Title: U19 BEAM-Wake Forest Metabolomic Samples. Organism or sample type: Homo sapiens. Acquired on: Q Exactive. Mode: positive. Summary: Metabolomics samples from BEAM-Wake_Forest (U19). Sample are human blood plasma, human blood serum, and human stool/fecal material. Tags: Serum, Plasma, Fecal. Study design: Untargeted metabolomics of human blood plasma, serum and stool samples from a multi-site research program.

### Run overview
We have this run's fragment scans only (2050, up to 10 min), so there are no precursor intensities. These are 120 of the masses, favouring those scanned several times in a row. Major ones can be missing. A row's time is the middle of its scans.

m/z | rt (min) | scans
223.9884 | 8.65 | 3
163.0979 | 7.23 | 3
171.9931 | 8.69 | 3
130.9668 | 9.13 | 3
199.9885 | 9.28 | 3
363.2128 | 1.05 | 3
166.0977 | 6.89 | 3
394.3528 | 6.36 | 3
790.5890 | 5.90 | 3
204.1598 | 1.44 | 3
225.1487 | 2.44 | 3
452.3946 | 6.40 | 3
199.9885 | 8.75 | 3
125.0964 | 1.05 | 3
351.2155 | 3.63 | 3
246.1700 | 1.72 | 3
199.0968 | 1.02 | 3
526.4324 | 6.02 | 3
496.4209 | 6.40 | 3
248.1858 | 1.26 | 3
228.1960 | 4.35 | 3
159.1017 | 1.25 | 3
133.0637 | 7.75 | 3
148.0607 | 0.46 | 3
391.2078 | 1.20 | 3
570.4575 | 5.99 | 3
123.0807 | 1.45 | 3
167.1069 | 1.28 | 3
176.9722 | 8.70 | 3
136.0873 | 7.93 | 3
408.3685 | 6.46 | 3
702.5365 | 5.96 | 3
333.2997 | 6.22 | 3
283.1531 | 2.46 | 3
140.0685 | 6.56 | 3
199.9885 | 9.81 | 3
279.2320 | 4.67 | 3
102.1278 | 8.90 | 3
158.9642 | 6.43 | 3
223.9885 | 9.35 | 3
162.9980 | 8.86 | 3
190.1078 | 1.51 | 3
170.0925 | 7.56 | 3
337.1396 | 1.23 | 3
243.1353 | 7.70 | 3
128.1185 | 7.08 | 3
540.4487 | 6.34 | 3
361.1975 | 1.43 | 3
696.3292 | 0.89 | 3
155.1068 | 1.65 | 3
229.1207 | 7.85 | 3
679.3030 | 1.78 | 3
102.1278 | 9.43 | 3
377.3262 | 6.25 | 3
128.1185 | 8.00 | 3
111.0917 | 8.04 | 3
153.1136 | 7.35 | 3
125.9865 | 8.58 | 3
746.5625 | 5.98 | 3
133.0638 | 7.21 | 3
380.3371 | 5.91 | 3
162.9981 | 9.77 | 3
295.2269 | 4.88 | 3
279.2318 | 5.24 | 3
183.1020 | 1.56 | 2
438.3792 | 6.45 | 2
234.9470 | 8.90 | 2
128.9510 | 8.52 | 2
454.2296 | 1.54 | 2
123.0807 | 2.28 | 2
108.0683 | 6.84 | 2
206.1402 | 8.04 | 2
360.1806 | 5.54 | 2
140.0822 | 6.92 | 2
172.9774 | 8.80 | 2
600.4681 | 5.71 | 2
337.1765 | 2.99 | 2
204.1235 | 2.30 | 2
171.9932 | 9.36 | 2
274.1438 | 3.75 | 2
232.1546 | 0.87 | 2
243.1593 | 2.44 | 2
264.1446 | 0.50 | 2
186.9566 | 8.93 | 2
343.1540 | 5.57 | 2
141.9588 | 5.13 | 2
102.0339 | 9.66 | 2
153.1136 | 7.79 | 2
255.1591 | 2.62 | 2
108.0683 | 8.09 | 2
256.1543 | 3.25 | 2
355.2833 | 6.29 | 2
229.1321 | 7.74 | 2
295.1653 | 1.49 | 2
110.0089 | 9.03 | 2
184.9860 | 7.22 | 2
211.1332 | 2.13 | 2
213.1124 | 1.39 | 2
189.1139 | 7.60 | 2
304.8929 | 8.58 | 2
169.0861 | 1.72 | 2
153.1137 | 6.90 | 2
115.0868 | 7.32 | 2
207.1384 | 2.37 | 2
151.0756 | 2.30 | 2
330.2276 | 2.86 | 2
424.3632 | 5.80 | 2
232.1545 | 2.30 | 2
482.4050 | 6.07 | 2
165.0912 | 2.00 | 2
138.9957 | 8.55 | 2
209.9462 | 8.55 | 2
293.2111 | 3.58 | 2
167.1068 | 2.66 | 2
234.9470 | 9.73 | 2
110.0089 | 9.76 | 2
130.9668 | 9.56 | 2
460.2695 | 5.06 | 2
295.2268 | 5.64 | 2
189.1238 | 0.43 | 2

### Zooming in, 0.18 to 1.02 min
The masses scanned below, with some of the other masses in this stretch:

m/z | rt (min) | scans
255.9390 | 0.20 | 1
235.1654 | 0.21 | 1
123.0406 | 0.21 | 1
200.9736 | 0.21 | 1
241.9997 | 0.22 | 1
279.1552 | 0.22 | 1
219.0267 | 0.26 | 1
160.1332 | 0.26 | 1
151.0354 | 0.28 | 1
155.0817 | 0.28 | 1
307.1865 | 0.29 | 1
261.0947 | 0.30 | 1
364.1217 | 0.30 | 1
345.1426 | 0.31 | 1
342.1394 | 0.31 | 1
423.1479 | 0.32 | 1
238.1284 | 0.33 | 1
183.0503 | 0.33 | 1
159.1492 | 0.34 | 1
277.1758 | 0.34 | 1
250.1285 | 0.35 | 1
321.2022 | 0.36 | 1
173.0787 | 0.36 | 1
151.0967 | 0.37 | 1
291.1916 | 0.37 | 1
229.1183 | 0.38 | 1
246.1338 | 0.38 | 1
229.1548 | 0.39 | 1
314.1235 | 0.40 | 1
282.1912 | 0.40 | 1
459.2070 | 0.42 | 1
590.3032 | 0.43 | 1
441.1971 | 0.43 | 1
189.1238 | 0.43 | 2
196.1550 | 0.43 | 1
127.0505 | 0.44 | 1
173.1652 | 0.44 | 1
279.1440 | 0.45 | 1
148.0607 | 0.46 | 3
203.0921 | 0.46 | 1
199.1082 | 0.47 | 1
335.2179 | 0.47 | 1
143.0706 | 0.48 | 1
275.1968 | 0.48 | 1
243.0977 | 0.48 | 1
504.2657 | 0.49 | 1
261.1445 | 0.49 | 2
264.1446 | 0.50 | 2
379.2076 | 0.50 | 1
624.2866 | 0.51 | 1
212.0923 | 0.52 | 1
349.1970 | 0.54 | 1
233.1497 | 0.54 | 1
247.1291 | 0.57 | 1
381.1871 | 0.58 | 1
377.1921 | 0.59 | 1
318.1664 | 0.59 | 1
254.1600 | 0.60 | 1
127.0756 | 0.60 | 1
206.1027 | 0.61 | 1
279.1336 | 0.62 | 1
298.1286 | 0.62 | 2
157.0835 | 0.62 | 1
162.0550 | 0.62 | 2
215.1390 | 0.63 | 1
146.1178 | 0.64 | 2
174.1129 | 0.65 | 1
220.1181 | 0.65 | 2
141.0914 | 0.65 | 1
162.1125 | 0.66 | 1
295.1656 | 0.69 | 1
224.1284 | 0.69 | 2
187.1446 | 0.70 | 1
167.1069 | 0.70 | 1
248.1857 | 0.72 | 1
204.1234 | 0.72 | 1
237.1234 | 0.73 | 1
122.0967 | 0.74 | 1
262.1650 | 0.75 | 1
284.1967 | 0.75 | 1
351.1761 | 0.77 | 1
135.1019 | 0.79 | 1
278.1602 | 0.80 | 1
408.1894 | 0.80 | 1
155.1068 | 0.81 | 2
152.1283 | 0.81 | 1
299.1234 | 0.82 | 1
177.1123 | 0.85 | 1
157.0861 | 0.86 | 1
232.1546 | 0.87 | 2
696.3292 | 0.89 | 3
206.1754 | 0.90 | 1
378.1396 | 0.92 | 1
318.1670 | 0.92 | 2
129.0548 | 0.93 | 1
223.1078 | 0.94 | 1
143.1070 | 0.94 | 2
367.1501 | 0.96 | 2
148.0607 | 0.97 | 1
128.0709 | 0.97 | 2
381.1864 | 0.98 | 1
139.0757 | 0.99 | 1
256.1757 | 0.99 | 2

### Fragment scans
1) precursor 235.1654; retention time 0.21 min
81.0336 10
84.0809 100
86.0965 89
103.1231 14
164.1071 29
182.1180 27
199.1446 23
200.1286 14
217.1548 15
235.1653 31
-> Likely formula C10H22N2O4 ([M+H]+, ion C10H23N2O4+). Likely class: Organooxygen compounds.
Annotated peaks: 235.1653 C10H23N2O4+ (precursor) | 217.1548 C10H21N2O3+ (H2O lost) | 200.1286 C10H18NO3+ (H2O + NH3 lost) | 199.1446 C10H19N2O2+ (2 H2O lost) | 182.1180 C10H16NO2+ (2 H2O + NH3 lost) | 164.1071 C10H14NO+ | 103.1231 C5H15N2+ | 86.0965 C5H12N+ | 84.0809 C5H10N+ | 81.0336 C5H5O+
Ranked candidates for C10H22N2O4 [M+H]+: 1-(5-aminopentylamino)-3,4,5-trihydroxypentan-2-one, NCCCCCNCC(=O)C(O)C(O)CO, p=39% | NCCCCCNCC1OC(O)C(O)C1O (in silico), p=3% | none of these, p=58%

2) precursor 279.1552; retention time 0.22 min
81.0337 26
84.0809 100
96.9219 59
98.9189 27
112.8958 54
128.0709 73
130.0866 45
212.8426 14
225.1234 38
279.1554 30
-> Likely formula C11H22N2O6 ([M+H]+, ion C11H23N2O6+). Likely class: Carboxylic acids and derivatives.
Annotated peaks: 279.1554 C11H23N2O6+ (precursor) | 225.1234 C11H17N2O3+ (3 H2O lost) | 130.0866 C6H12NO2+ | 128.0709 C6H10NO2+ | 84.0809 C5H10N+ | 81.0337 C5H5O+
Ranked candidates for C11H22N2O6 [M+H]+: NC(CCCCNCC(=O)C(O)C(O)CO)C(=O)O, p=39% | NC(CCCCNCC1(O)OCC(O)C1O)C(=O)O, p=17% | none of these, p=44%

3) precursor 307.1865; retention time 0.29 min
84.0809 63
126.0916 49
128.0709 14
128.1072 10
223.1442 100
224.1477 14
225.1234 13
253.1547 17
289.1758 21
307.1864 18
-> Likely formula C13H26N2O6 ([M+H]+, ion C13H27N2O6+). Likely class: Organooxygen compounds.
Annotated peaks: 307.1864 C13H27N2O6+ (precursor) | 289.1758 C13H25N2O5+ (H2O lost) | 253.1547 C13H21N2O3+ (3 H2O lost) | 225.1234 C11H17N2O3+ | 223.1442 C12H19N2O2+ | 128.1072 C7H14NO+ | 128.0709 C6H10NO2+ | 126.0916 C7H12NO+ | 84.0809 C5H10N+
Ranked candidates for C13H26N2O6 [M+H]+: CC(=O)NCCCCCNCC(=O)C(O)C(O)C(O)CO (in silico), p=18% | CC(=O)NCCCCCNCC1(O)OC(CO)C(O)C1O (in silico), p=3% | none of these, p=79%

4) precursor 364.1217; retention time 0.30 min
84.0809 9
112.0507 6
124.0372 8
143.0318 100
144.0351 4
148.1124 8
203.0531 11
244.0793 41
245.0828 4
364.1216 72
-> Likely formula C12H23NO10 ([M+Na]+, ion C12H23NNaO10+).
Annotated peaks: 364.1216 C12H23NNaO10+ (precursor) | 244.0793 C8H15NNaO6+ | 203.0531 C6H12NaO6+ | 148.1124 C10H14N+ | 143.0318 C4H8NaO4+ | 124.0372 C4H7NNaO2+ | 84.0809 C5H10N+

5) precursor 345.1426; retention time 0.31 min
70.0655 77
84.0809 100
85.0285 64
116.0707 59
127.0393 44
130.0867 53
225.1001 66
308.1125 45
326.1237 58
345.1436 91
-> Comes out with scan 3, and the two masses fit one molecule, C13H26N2O6, as [M+H]+ there and [M+K]+ here. That would make the ion C13H26KN2O6+.
Annotated peaks: 345.1436 C13H26KN2O6+ (precursor) | 225.1001 C9H18KN2O2+ | 130.0867 C6H12NO2+ | 127.0393 C6H7O3+ | 116.0707 C5H10NO2+ | 85.0285 C4H5O2+ | 84.0809 C5H10N+ | 70.0655 C4H8N+

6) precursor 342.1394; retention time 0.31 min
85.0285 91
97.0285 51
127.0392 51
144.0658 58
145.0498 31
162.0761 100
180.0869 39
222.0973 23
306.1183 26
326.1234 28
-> Elutes with scan 4, and together they fit one molecule, C12H23NO10, as [M+Na]+ there and [M+H]+ here. The ion is then C12H24NO10+.
Annotated peaks: 306.1183 C12H20NO8+ (2 H2O lost) | 222.0973 C8H16NO6+ | 180.0869 C6H14NO5+ | 162.0761 C6H12NO4+ | 145.0498 C6H9O4+ | 144.0658 C6H10NO3+ | 127.0392 C6H7O3+ | 97.0285 C5H5O2+ | 85.0285 C4H5O2+

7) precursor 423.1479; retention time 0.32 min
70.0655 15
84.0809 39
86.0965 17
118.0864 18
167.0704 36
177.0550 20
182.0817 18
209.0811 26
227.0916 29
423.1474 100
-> Small ions: 118.0864 C5H12NO2+, 86.0965 C5H12N+, 84.0809 C5H10N+, 70.0655 C4H8N+. Commonly read as 86.0965 (leucine or isoleucine immonium), 84.0809 (lysine or pipecolate immonium), 70.0655 (proline immonium), though other structures fit.

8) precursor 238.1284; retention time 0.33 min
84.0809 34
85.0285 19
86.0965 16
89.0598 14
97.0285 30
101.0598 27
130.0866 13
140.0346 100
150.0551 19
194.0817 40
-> Tentative composition C9H20NO6+.
Annotated peaks: 150.0551 C8H8NO2+ | 140.0346 C6H6NO3+ | 130.0866 C6H12NO2+ | 101.0598 C5H9O2+ | 97.0285 C5H5O2+ | 89.0598 C4H9O2+ | 86.0965 C5H12N+ | 85.0285 C4H5O2+ | 84.0809 C5H10N+

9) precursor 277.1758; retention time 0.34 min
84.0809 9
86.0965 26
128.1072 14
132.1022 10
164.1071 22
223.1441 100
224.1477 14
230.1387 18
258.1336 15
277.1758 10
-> Likely formula C12H24N2O5 ([M+H]+, ion C12H25N2O5+).
Annotated peaks: 277.1758 C12H25N2O5+ (precursor) | 230.1387 C11H20NO4+ (CH5NO lost) | 223.1441 C12H19N2O2+ (3 H2O lost) | 164.1071 C10H14NO+ | 132.1022 C6H14NO2+ | 128.1072 C7H14NO+ | 86.0965 C5H12N+ | 84.0809 C5H10N+
Ranked candidates for C12H24N2O5 [M+H]+: CC(=O)NCCCCCNCC(=O)C(O)C(O)CO (in silico), p=12% | none of these, p=88%

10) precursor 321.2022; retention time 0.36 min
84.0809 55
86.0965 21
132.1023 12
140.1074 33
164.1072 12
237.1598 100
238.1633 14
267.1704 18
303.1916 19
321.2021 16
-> Likely formula C14H28N2O6 ([M+H]+, ion C14H29N2O6+).
Annotated peaks: 321.2021 C14H29N2O6+ (precursor) | 303.1916 C14H27N2O5+ (H2O lost) | 267.1704 C14H23N2O3+ (3 H2O lost) | 237.1598 C13H21N2O2+ | 164.1072 C10H14NO+ | 140.1074 C8H14NO+ | 132.1023 C6H14NO2+ | 86.0965 C5H12N+ | 84.0809 C5H10N+
Ranked candidates for C14H28N2O6 [M+H]+: CCC(=O)NCCCCCNCC(=O)C(O)C(O)C(O)CO (in silico), p=20% | none of these, p=80%

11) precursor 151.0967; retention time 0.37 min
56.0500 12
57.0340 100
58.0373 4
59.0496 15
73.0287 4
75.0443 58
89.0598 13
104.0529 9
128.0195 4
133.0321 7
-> Likely formula C6H14O4 ([M+H]+, ion C6H15O4+).
Annotated peaks: 89.0598 C4H9O2+ (C2H6O2 lost) | 75.0443 C3H7O2+ (C3H8O2 lost) | 73.0287 C3H5O2+ | 59.0496 C3H7O+ (C3H8O3 lost) | 57.0340 C3H5O+

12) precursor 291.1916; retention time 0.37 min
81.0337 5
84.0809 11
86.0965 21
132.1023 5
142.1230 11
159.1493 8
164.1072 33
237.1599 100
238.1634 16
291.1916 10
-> Tentative composition C13H27N2O5+.
Annotated peaks: 291.1916 C13H27N2O5+ (precursor) | 237.1599 C13H21N2O2+ (3 H2O lost) | 164.1072 C10H14NO+ | 159.1493 C8H19N2O+ | 142.1230 C8H16NO+ | 132.1023 C6H14NO2+ | 86.0965 C5H12N+ | 84.0809 C5H10N+ | 81.0337 C5H5O+
Ranked candidates for C13H26N2O5 [M+H]+: CCC(=O)NCCCCCNCC(=O)C(O)C(O)CO (in silico), p=13% | none of these, p=87%

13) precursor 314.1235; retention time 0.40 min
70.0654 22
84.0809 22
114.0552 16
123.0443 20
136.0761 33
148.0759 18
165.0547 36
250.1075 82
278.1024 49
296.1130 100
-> Likely formula C14H19NO7 ([M+H]+, ion C14H20NO7+). Likely class: Carboxylic acids and derivatives.
Annotated peaks: 296.1130 C14H18NO6+ (H2O lost) | 278.1024 C14H16NO5+ (2 H2O lost) | 250.1075 C13H16NO4+ (CH2O2 + H2O lost) | 165.0547 C9H9O3+ | 148.0759 C9H10NO+ | 136.0761 C8H10NO+ | 123.0443 C7H7O2+ | 114.0552 C5H8NO2+ | 84.0809 C5H10N+ | 70.0654 C4H8N+
Ranked candidates for C14H19NO7 [M+H]+: O=C(O)C(Cc1ccc(O)cc1)NCC1(O)OCC(O)C1O (in silico), p=13% | O=C(O)C(Cc1ccc(O)cc1)NCC(=O)C(O)C(O)CO (in silico), p=6% | none of these, p=81%

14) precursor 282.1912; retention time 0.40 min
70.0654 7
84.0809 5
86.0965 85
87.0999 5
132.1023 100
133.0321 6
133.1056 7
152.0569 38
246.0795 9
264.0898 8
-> Tentative composition C12H28NO6+. This ion alone may not settle the call.
Annotated peaks: 132.1023 C6H14NO2+ | 86.0965 C5H12N+ | 84.0809 C5H10N+ | 70.0654 C4H8N+

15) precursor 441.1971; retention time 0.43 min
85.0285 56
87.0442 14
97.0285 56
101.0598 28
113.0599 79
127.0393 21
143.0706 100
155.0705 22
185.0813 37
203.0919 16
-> Composition C18H33O12+; not identified further.
Annotated peaks: 203.0919 C9H15O5+ | 185.0813 C9H13O4+ | 155.0705 C8H11O3+ | 143.0706 C7H11O3+ | 127.0393 C6H7O3+ | 113.0599 C6H9O2+ | 101.0598 C5H9O2+ | 97.0285 C5H5O2+ | 87.0442 C4H7O2+ | 85.0285 C4H5O2+

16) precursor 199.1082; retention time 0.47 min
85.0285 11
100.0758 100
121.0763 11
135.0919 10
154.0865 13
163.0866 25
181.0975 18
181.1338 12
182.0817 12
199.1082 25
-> Likely formula C9H14N2O3 ([M+H]+, ion C9H15N2O3+).
Annotated peaks: 199.1082 C9H15N2O3+ (precursor) | 182.0817 C9H12NO3+ (NH3 lost) | 181.0975 C9H13N2O2+ (H2O lost) | 163.0866 C9H11N2O+ (2 H2O lost) | 154.0865 C8H12NO2+ (CH3NO lost) | 135.0919 C8H11N2+ (CH2O2 + H2O lost) | 121.0763 C7H9N2+ (C2H6O3 lost) | 100.0758 C5H10NO+ (C4H5NO2 lost) | 85.0285 C4H5O2+
Ranked candidates for C9H14N2O3 [M+H]+: 2-Methyl-3-(2',3',4'-trihydroxybutyl)pyrazine, Cc1nccnc1CC(O)C(O)CO, p=36% | 4-(6-methylpyrazin-2-yl)butane-1,2,3-triol, Cc1cncc(CC(O)C(O)CO)n1, p=13% | none of these, p=51%

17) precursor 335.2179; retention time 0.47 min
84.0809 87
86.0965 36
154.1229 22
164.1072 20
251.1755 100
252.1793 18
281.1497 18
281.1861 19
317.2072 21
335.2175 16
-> Likely formula C15H30N2O6 ([M+H]+, ion C15H31N2O6+).
Annotated peaks: 335.2175 C15H31N2O6+ (precursor) | 317.2072 C15H29N2O5+ (H2O lost) | 281.1861 C15H25N2O3+ (3 H2O lost) | 251.1755 C14H23N2O2+ | 164.1072 C10H14NO+ | 154.1229 C9H16NO+ | 86.0965 C5H12N+ | 84.0809 C5H10N+
Ranked candidates for C15H30N2O6 [M+H]+: CCCC(=O)NCCCCCNCC(=O)C(O)C(O)C(O)CO (in silico), p=11% | none of these, p=89%

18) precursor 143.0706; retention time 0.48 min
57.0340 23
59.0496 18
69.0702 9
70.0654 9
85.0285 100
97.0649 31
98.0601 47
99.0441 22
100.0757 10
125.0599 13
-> Composition C7H11O3+; not identified further.
Annotated peaks: 125.0599 C7H9O2+ (H2O lost) | 99.0441 C5H7O2+ (C2H4O lost) | 97.0649 C6H9O+ (CH2O2 lost) | 85.0285 C4H5O2+ (C3H6O lost) | 69.0702 C5H9+ (C2H2O3 lost) | 59.0496 C3H7O+ (C4H4O2 lost) | 57.0340 C3H5O+ (C4H6O2 lost)

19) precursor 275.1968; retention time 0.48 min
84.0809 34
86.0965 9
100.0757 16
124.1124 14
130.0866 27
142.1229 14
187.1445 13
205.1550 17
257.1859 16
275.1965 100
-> Composition C13H27N2O4+; not identified further. Likely class: Carboxylic acids and derivatives.
Annotated peaks: 275.1965 C13H27N2O4+ (precursor) | 257.1859 C13H25N2O3+ (H2O lost) | 205.1550 C9H21N2O3+ (C4H6O lost) | 187.1445 C9H19N2O2+ (C4H8O2 lost) | 142.1229 C8H16NO+ | 130.0866 C6H12NO2+ | 124.1124 C8H14N+ | 100.0757 C5H10NO+ | 86.0965 C5H12N+ | 84.0809 C5H10N+

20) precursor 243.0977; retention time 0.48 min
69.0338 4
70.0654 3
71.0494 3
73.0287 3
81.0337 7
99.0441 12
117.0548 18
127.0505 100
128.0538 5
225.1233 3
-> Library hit: Thymidine; C10H14N2O5; [M+H]+; Cc1cn(C2CC(O)C(CO)O2)c(=O)[nH]c1=O. (Nucleosides, nucleotides, and analogues / Pyrimidine nucleosides).
Annotated peaks: 127.0505 C5H7N2O2+ (piece *n1cc(C)c(=O)[nH]c1=O) | 117.0548 C5H9O3+ (piece *C1CC(O)C(CO)O1) | 99.0441 C5H7O2+ | 81.0337 C5H5O+ | 73.0287 C3H5O2+ | 71.0494 C4H7O+ | 69.0338 C4H5O+

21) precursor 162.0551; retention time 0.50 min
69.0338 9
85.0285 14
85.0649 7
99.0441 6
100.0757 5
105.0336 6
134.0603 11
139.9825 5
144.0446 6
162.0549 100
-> The ion is best explained as C9H8NO2+.
Annotated peaks: 162.0549 C9H8NO2+ (precursor) | 144.0446 C9H6NO+ (H2O lost) | 134.0603 C8H8NO+ (CO lost) | 105.0336 C7H5O+ (C2H3NO lost) | 85.0285 C4H5O2+ (C5H3N lost) | 69.0338 C4H5O+ (C5H3NO lost)

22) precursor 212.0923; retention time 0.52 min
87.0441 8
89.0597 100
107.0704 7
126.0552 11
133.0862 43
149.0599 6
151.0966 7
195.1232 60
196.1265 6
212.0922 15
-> Composition C10H14NO4+; not identified further.
Annotated peaks: 212.0922 C10H14NO4+ (precursor) | 149.0599 C9H9O2+ (CH5NO2 lost) | 126.0552 C6H8NO2+ (C4H6O2 lost) | 107.0704 C4H11O3+ | 89.0597 C4H9O2+ | 87.0441 C4H7O2+

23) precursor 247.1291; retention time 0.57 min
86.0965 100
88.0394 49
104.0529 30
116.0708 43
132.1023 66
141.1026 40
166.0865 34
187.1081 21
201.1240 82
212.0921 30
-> Level 2: aspartylleucine | C10H18N2O5 | [M+H]+ | C(=O)(NC(CC(C)C)C(=O)O)C(N)CC(=O)O Stereochemistry is not determined. Compound class: Organic acids and derivatives > Carboxylic acids and derivatives.
Annotated peaks: 212.0921 C10H14NO4+ (H2O + NH3 lost) | 201.1240 C9H17N2O3+ (CH2O2 lost) | 187.1081 C8H15N2O3+ (C2H4O2 lost) | 166.0865 C9H12NO2+ | 141.1026 C7H13N2O+ | 132.1023 C6H14NO2+ | 116.0708 C5H10NO2+ | 88.0394 C3H6NO2+ | 86.0965 C5H12N+

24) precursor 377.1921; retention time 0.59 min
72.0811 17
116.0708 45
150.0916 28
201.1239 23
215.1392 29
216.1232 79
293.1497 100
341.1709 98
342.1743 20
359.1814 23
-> Likely formula C16H28N2O8 ([M+H]+, ion C16H29N2O8+). Likely class: Carboxylic acids and derivatives.
Annotated peaks: 359.1814 C16H27N2O7+ (H2O lost) | 341.1709 C16H25N2O6+ (2 H2O lost) | 293.1497 C15H21N2O4+ | 216.1232 C10H18NO4+ | 215.1392 C10H19N2O3+ | 201.1239 C9H17N2O3+ | 150.0916 C9H12NO+ | 116.0708 C5H10NO2+ | 72.0811 C4H10N+
Ranked candidates for C16H28N2O8 [M+H]+: CC(C)C(NCC(=O)C(O)C(O)C(O)CO)C(=O)N1CCCC1C(=O)O (in silico), p=9% | CC(C)C(NCC1(O)OC(CO)C(O)C1O)C(=O)N1CCCC1C(=O)O (in silico), p=5% | none of these, p=86%

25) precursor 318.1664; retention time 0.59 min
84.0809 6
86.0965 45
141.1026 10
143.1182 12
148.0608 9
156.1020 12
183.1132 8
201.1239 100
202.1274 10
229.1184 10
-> Likely formula C13H23N3O6 ([M+H]+, ion C13H24N3O6+). Likely class: Polypeptides.
Annotated peaks: 229.1184 C10H17N2O4+ (C3H7NO2 lost) | 201.1239 C9H17N2O3+ | 183.1132 C9H15N2O2+ | 156.1020 C8H14NO2+ | 148.0608 C5H10NO4+ | 143.1182 C7H15N2O+ | 141.1026 C7H13N2O+ | 86.0965 C5H12N+ | 84.0809 C5H10N+
Ranked candidates for C13H23N3O6 [M+H]+: Asp-Leu-Ala, CC(C)CC(NC(=O)C(N)CC(=O)O)C(=O)NC(C)C(=O)O, p=12% | Asp-Ile-Ala, CCC(C)C(NC(=O)C(N)CC(=O)O)C(=O)NC(C)C(=O)O, p=7% | none of these, p=81%

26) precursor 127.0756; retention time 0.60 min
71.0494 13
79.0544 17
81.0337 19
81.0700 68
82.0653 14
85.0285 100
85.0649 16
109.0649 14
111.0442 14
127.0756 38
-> Composition C7H11O2+; not identified further.
Annotated peaks: 127.0756 C7H11O2+ (precursor) | 111.0442 C6H7O2+ (CH4 lost) | 109.0649 C7H9O+ (H2O lost) | 85.0649 C5H9O+ (C2H2O lost) | 85.0285 C4H5O2+ (C3H6 lost) | 81.0700 C6H9+ (CH2O2 lost) | 81.0337 C5H5O+ (C2H6O lost) | 79.0544 C6H7+ (CH4O2 lost) | 71.0494 C4H7O+ (C3H4O lost)

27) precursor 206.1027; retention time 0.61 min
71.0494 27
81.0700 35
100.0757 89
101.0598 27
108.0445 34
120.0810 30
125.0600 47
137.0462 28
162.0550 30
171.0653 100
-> Composition C8H16NO5+; not identified further.
Annotated peaks: 171.0653 C8H11O4+ (H2O + NH3 lost) | 125.0600 C7H9O2+ | 101.0598 C5H9O2+ | 81.0700 C6H9+ | 71.0494 C4H7O+

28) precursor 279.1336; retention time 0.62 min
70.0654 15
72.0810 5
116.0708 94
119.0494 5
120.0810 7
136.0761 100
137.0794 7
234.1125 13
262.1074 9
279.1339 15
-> [M+H]+, C14H18N2O4, NC(Cc1ccc(O)cc1)C(=O)N1CCCC1C(=O)O, tyrosyl-proline [level 2]. Class: Organic acids and derivatives > Carboxylic acids and derivatives.
Annotated peaks: 279.1339 C14H19N2O4+ (precursor) | 262.1074 C14H16NO4+ (NH3 lost) | 234.1125 C13H16NO3+ (CH3NO lost) | 136.0761 C8H10NO+ tyrosine immonium | 120.0810 C8H10N+ phenylalanine immonium | 119.0494 C8H7O+ | 116.0708 C5H10NO2+ (piece *N1CCCC1C(=O)O) | 72.0810 C4H10N+ | 70.0654 C4H8N+ pyrrolinium (proline/pyrrolidine immonium)

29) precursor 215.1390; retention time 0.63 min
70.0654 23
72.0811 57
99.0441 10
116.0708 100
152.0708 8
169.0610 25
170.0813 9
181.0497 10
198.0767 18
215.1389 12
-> Composition C10H19N2O3+; not identified further. Likely class: Carboxylic acids and derivatives.
Annotated peaks: 215.1389 C10H19N2O3+ (precursor) | 170.0813 C8H12NO3+ (C2H7N lost) | 152.0708 C8H10NO2+ | 116.0708 C5H10NO2+ (C5H9NO lost) | 99.0441 C5H7O2+ | 72.0811 C4H10N+ | 70.0654 C4H8N+

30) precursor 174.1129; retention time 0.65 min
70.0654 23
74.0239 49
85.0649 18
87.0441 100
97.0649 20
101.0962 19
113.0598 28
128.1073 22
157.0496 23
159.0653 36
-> Likely formula C8H15NO3 ([M+H]+, ion C8H16NO3+).
Annotated peaks: 128.1073 C7H14NO+ (CH2O2 lost) | 113.0598 C6H9O2+ (C2H7NO lost) | 101.0962 C6H13O+ (C2H3NO2 lost) | 97.0649 C6H9O+ (C2H7NO2 lost) | 87.0441 C4H7O2+ (C4H9NO lost) | 85.0649 C5H9O+ (C3H7NO2 lost) | 74.0239 C2H4NO2+ | 70.0654 C4H8N+
Ranked candidates for C8H15NO3 [M+H]+: 2-amino-4-oxooctanoic acid, CCCCC(=O)CC(N)C(=O)O, p=13% | CC(C)CC(=O)CC(N)C(=O)O (in silico), p=5% | none of these, p=82%

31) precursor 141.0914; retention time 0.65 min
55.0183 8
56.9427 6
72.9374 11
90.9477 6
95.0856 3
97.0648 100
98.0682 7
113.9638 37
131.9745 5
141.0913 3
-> Composition C8H13O2+; not identified further.
Annotated peaks: 141.0913 C8H13O2+ (precursor) | 97.0648 C6H9O+ (C2H4O lost) | 55.0183 C3H3O+ (C5H10O lost)
Ranked candidates for C8H12O2 [M+H]+: ethenyl hex-2-enoate, C=COC(=O)C=CCCC, p=23% | 6-ethenoxyhex-1-en-3-one, C=COCCCC(=O)C=C, p=7% | CCCC=CC(=O)CC=O (in silico), p=5% | 5-oxooct-6-enal, CC=CC(=O)CCCC=O, p=4% | ethenyl 4-methylpent-2-enoate, C=COC(=O)C=CC(C)C, p=4% | none of these, p=57%

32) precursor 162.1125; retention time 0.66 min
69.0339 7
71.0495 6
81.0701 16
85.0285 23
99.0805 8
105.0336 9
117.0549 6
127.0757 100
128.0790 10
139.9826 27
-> Likely formula C7H12O3 ([M+NH4]+, ion C7H16NO3+).
Annotated peaks: 127.0757 C7H11O2+ (H2O + NH3 lost) | 117.0549 C5H9O3+ (C2H7N lost) | 99.0805 C6H11O+ (CH5NO2 lost) | 85.0285 C4H5O2+ | 81.0701 C6H9+ | 71.0495 C4H7O+ (C3H9NO2 lost) | 69.0339 C4H5O+

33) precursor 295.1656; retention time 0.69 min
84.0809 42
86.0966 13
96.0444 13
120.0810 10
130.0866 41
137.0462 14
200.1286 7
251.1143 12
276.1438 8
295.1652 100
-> Composition C15H23N2O4+; not identified further. Likely class: Carboxylic acids and derivatives.
Annotated peaks: 295.1652 C15H23N2O4+ (precursor) | 200.1286 C10H18NO3+ (C5H5NO lost) | 130.0866 C6H12NO2+ | 120.0810 C8H10N+ | 96.0444 C5H6NO+ | 86.0966 C5H12N+ | 84.0809 C5H10N+
Ranked candidates for C15H23N2O4 [M]+: CC(C)C(NC(=O)CCCC[n+]1cccc(O)c1)C(=O)O (in silico), p=13% | none of these, p=87%

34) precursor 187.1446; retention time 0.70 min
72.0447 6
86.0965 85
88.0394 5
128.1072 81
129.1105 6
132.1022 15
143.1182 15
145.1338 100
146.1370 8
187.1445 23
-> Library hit: N-(5-acetamidopentyl)acetamide; C9H18N2O2; [M+H]+; CC(=O)NCCCCCNC(C)=O. Belongs to Organic acids and derivatives > Carboxylic acids and derivatives.
Annotated peaks: 187.1445 C9H19N2O2+ (precursor) | 145.1338 C7H17N2O+ (C2H2O lost) | 128.1072 C7H14NO+ (piece *CCCCCNC(C)=O) | 86.0965 C5H12N+ | 72.0447 C3H6NO+

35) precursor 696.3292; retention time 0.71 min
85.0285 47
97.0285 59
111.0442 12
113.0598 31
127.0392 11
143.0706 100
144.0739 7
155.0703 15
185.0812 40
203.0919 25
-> Likely formula C27H50O19 ([M+NH4]+, ion C27H54NO19+).
Annotated peaks: 203.0919 C9H15O5+ | 185.0812 C9H13O4+ | 155.0703 C8H11O3+ | 143.0706 C7H11O3+ | 127.0392 C6H7O3+ | 113.0598 C6H9O2+ | 111.0442 C6H7O2+ | 97.0285 C5H5O2+ | 85.0285 C4H5O2+

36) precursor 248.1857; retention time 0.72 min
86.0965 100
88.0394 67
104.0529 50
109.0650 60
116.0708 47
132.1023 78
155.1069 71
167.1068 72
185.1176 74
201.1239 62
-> Tentative composition C12H26NO4+.
Annotated peaks: 185.1176 C10H17O3+ | 167.1068 C10H15O2+ | 155.1069 C9H15O2+ | 109.0650 C7H9O+

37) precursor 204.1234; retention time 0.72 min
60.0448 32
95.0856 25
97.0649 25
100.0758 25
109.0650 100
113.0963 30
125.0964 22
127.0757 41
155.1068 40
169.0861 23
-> Composition C9H18NO4+; not identified further.
Annotated peaks: 169.0861 C9H13O3+ (H2O + NH3 lost) | 127.0757 C7H11O2+ (C2H7NO2 lost) | 125.0964 C8H13O+ (CH5NO3 lost) | 113.0963 C7H13O+ (C2H5NO3 lost) | 109.0650 C7H9O+ | 100.0758 C5H10NO+ | 97.0649 C6H9O+ | 95.0856 C7H11+ | 60.0448 C2H6NO+

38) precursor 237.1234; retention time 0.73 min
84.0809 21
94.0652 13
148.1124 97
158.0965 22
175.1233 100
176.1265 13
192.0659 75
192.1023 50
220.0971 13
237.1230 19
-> Composition C12H17N2O3+; not identified further.
Annotated peaks: 237.1230 C12H17N2O3+ (precursor) | 220.0971 C12H14NO3+ (NH3 lost) | 192.1023 C11H14NO2+ (CH3NO lost) | 192.0659 C10H10NO3+ (C2H7N lost) | 175.1233 C11H15N2+ (CH2O3 lost) | 158.0965 C11H12N+ (CH5NO3 lost) | 148.1124 C10H14N+ (C2H3NO3 lost) | 94.0652 C6H8N+ | 84.0809 C5H10N+
Ranked candidates for C12H18N2O4 [M+H-H2O]+: pyrraline, NC(CCCCn1c(C=O)ccc1CO)C(=O)O, p=15% | none of these, p=85%

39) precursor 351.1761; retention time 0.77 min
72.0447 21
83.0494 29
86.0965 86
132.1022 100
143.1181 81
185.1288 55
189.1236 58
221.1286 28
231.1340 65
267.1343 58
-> Likely formula C14H26N2O8 ([M+H]+, ion C14H27N2O8+). Likely class: Carboxylic acids and derivatives.
Annotated peaks: 267.1343 C13H19N2O4+ | 231.1340 C10H19N2O4+ | 221.1286 C12H17N2O2+ | 189.1236 C8H17N2O3+ | 185.1288 C9H17N2O2+ | 143.1181 C7H15N2O+ | 132.1022 C6H14NO2+ | 86.0965 C5H12N+ | 83.0494 C5H7O+ | 72.0447 C3H6NO+

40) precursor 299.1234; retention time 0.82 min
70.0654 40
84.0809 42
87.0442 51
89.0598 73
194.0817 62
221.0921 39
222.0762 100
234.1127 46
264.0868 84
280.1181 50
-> Composition C13H19N2O6+; not identified further.
Annotated peaks: 264.0868 C13H14NO5+ (H2O + NH3 lost) | 222.0762 C11H12NO4+ (C2H7NO2 lost) | 221.0921 C11H13N2O3+ (C2H6O3 lost) | 194.0817 C10H12NO3+ | 89.0598 C4H9O2+ | 87.0442 C4H7O2+ | 84.0809 C5H10N+ | 70.0654 C4H8N+
Ranked candidates for C13H15NO6 [M+NH4]+: O=C(O)CCc1cc(O)c2n(c1=O)C(C(=O)O)CCC2, p=11% | none of these, p=89%

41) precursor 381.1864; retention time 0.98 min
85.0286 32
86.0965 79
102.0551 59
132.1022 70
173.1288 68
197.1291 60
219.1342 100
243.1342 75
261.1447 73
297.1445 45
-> Likely formula C15H28N2O9 ([M+H]+, ion C15H29N2O9+). Likely class: Carboxylic acids and derivatives.
Annotated peaks: 297.1445 C14H21N2O5+ | 261.1447 C11H21N2O5+ | 243.1342 C11H19N2O4+ | 219.1342 C9H19N2O4+ | 197.1291 C10H17N2O2+ | 173.1288 C8H17N2O2+ | 132.1022 C6H14NO2+ | 102.0551 C4H8NO2+ | 86.0965 C5H12N+ | 85.0286 C4H5O2+

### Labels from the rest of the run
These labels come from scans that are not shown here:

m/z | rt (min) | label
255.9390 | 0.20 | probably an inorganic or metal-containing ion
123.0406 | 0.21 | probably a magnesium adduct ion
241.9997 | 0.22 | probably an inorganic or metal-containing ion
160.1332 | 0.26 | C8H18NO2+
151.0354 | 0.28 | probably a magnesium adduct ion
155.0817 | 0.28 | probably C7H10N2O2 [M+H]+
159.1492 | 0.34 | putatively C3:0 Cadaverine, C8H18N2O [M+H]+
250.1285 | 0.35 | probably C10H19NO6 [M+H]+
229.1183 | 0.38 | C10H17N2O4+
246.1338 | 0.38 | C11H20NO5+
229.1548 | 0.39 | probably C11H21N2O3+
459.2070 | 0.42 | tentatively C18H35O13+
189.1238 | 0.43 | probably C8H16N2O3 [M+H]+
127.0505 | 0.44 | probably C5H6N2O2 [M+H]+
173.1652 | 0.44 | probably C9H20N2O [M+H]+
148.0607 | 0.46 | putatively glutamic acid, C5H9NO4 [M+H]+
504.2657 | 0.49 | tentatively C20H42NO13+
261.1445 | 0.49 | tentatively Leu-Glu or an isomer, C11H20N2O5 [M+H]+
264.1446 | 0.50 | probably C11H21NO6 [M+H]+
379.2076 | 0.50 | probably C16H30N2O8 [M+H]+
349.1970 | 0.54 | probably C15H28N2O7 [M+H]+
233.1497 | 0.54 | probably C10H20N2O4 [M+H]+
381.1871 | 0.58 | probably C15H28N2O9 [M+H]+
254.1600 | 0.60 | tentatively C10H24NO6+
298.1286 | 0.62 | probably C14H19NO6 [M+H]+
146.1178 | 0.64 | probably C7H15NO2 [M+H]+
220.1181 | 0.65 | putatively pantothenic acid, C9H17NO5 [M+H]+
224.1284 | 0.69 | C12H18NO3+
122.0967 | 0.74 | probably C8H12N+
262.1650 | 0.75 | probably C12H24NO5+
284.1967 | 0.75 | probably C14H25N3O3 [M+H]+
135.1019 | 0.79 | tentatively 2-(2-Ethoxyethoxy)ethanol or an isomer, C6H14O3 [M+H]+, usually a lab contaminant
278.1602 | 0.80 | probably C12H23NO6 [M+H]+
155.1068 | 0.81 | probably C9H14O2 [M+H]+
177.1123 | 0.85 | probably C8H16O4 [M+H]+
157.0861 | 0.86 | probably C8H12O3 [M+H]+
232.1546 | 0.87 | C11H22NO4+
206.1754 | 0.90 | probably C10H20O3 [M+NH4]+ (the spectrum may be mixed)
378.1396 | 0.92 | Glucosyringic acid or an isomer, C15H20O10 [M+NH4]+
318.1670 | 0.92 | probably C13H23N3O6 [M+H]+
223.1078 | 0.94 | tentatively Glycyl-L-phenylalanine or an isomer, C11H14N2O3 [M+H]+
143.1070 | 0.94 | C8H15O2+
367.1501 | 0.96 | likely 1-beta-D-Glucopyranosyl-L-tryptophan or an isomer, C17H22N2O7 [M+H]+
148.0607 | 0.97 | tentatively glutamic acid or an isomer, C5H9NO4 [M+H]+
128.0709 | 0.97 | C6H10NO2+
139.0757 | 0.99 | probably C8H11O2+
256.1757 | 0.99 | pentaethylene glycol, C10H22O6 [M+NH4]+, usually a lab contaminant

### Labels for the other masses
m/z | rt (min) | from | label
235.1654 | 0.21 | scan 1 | probably C10H22N2O4 [M+H]+
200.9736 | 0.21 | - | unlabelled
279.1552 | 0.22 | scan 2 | probably C11H22N2O6 [M+H]+
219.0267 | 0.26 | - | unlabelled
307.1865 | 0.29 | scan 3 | probably C13H26N2O6 [M+H]+
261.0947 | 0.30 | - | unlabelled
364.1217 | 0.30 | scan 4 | probably C12H23NO10 [M+Na]+
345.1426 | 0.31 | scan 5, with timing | probably [M+K]+ of the molecule that gives 307.1865 (C13H26N2O6)
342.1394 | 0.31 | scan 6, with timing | probably [M+H]+ of the molecule that gives 364.1217 (C12H23NO10)
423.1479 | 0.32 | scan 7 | unlabelled
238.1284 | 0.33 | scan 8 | tentatively C9H20NO6+
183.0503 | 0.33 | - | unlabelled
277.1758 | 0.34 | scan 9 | probably C12H24N2O5 [M+H]+
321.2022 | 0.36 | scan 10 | probably C14H28N2O6 [M+H]+
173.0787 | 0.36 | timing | probably [M+Na]+ of the molecule that gives 151.0967 (C6H14O4)
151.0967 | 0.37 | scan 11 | probably C6H14O4 [M+H]+
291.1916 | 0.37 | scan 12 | tentatively C13H27N2O5+
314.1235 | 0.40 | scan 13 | probably C14H19NO7 [M+H]+
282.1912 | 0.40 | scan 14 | tentatively C12H28NO6+
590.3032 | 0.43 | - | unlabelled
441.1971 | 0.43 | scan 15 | C18H33O12+
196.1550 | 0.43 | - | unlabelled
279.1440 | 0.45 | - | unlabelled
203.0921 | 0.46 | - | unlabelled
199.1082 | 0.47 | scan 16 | probably C9H14N2O3 [M+H]+
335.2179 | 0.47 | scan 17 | probably C15H30N2O6 [M+H]+
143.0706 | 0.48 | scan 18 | C7H11O3+
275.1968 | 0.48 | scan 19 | C13H27N2O4+
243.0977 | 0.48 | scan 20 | putatively Thymidine, C10H14N2O5 [M+H]+
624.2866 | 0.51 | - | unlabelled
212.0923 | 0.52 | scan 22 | C10H14NO4+
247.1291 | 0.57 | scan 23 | putatively aspartylleucine or an isomer, C10H18N2O5 [M+H]+
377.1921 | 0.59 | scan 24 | probably C16H28N2O8 [M+H]+
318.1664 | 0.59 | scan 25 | probably C13H23N3O6 [M+H]+
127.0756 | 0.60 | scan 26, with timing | probably [M+H-H2O]+ of the molecule that gives 162.1125 (C7H12O3)
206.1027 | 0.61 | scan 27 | C8H16NO5+
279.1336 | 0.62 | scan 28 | putatively tyrosyl-proline, C14H18N2O4 [M+H]+
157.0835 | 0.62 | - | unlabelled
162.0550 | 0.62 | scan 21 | C9H8NO2+
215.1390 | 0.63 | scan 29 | C10H19N2O3+
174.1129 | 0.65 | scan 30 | probably C8H15NO3 [M+H]+
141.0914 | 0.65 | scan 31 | C8H13O2+
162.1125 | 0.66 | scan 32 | probably C7H12O3 [M+NH4]+
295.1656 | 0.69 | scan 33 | C15H23N2O4+
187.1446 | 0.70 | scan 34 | putatively N-(5-acetamidopentyl)acetamide, C9H18N2O2 [M+H]+
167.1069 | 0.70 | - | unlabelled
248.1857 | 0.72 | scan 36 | tentatively C12H26NO4+
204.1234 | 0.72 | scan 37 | C9H18NO4+
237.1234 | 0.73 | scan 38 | C12H17N2O3+
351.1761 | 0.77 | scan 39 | probably C14H26N2O8 [M+H]+
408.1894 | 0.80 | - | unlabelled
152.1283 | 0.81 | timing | probably [M+NH4]+ of the molecule that gives 135.1019 (tentatively 2-(2-Ethoxyethoxy)ethanol or an isomer), usually a lab contaminant
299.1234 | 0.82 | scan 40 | C13H19N2O6+
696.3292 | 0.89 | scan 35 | probably C27H50O19 [M+NH4]+
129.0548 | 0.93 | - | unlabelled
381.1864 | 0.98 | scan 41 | probably C15H28N2O9 [M+H]+

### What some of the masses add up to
- At 0.29 min, 2 masses probably come from one molecule, C13H26N2O6: 307.1865 [M+H]+ and 345.1426 [M+K]+.
- At 0.30 min, 2 masses probably come from one molecule, C12H23NO10: 364.1217 [M+Na]+ and 342.1394 [M+H]+.
- At 0.37 min, 2 masses probably come from one molecule, C6H14O4: 151.0967 [M+H]+ and 173.0787 [M+Na]+.
- At 0.66 min, 2 masses probably come from one molecule, C7H12O3: 162.1125 [M+NH4]+ and 127.0756 [M+H-H2O]+.
- At 0.79 min, 2 masses probably come from one molecule, tentatively 2-(2-Ethoxyethoxy)ethanol or an isomer (C6H14O3), usually a lab contaminant: 135.1019 [M+H]+ and 152.1283 [M+NH4]+.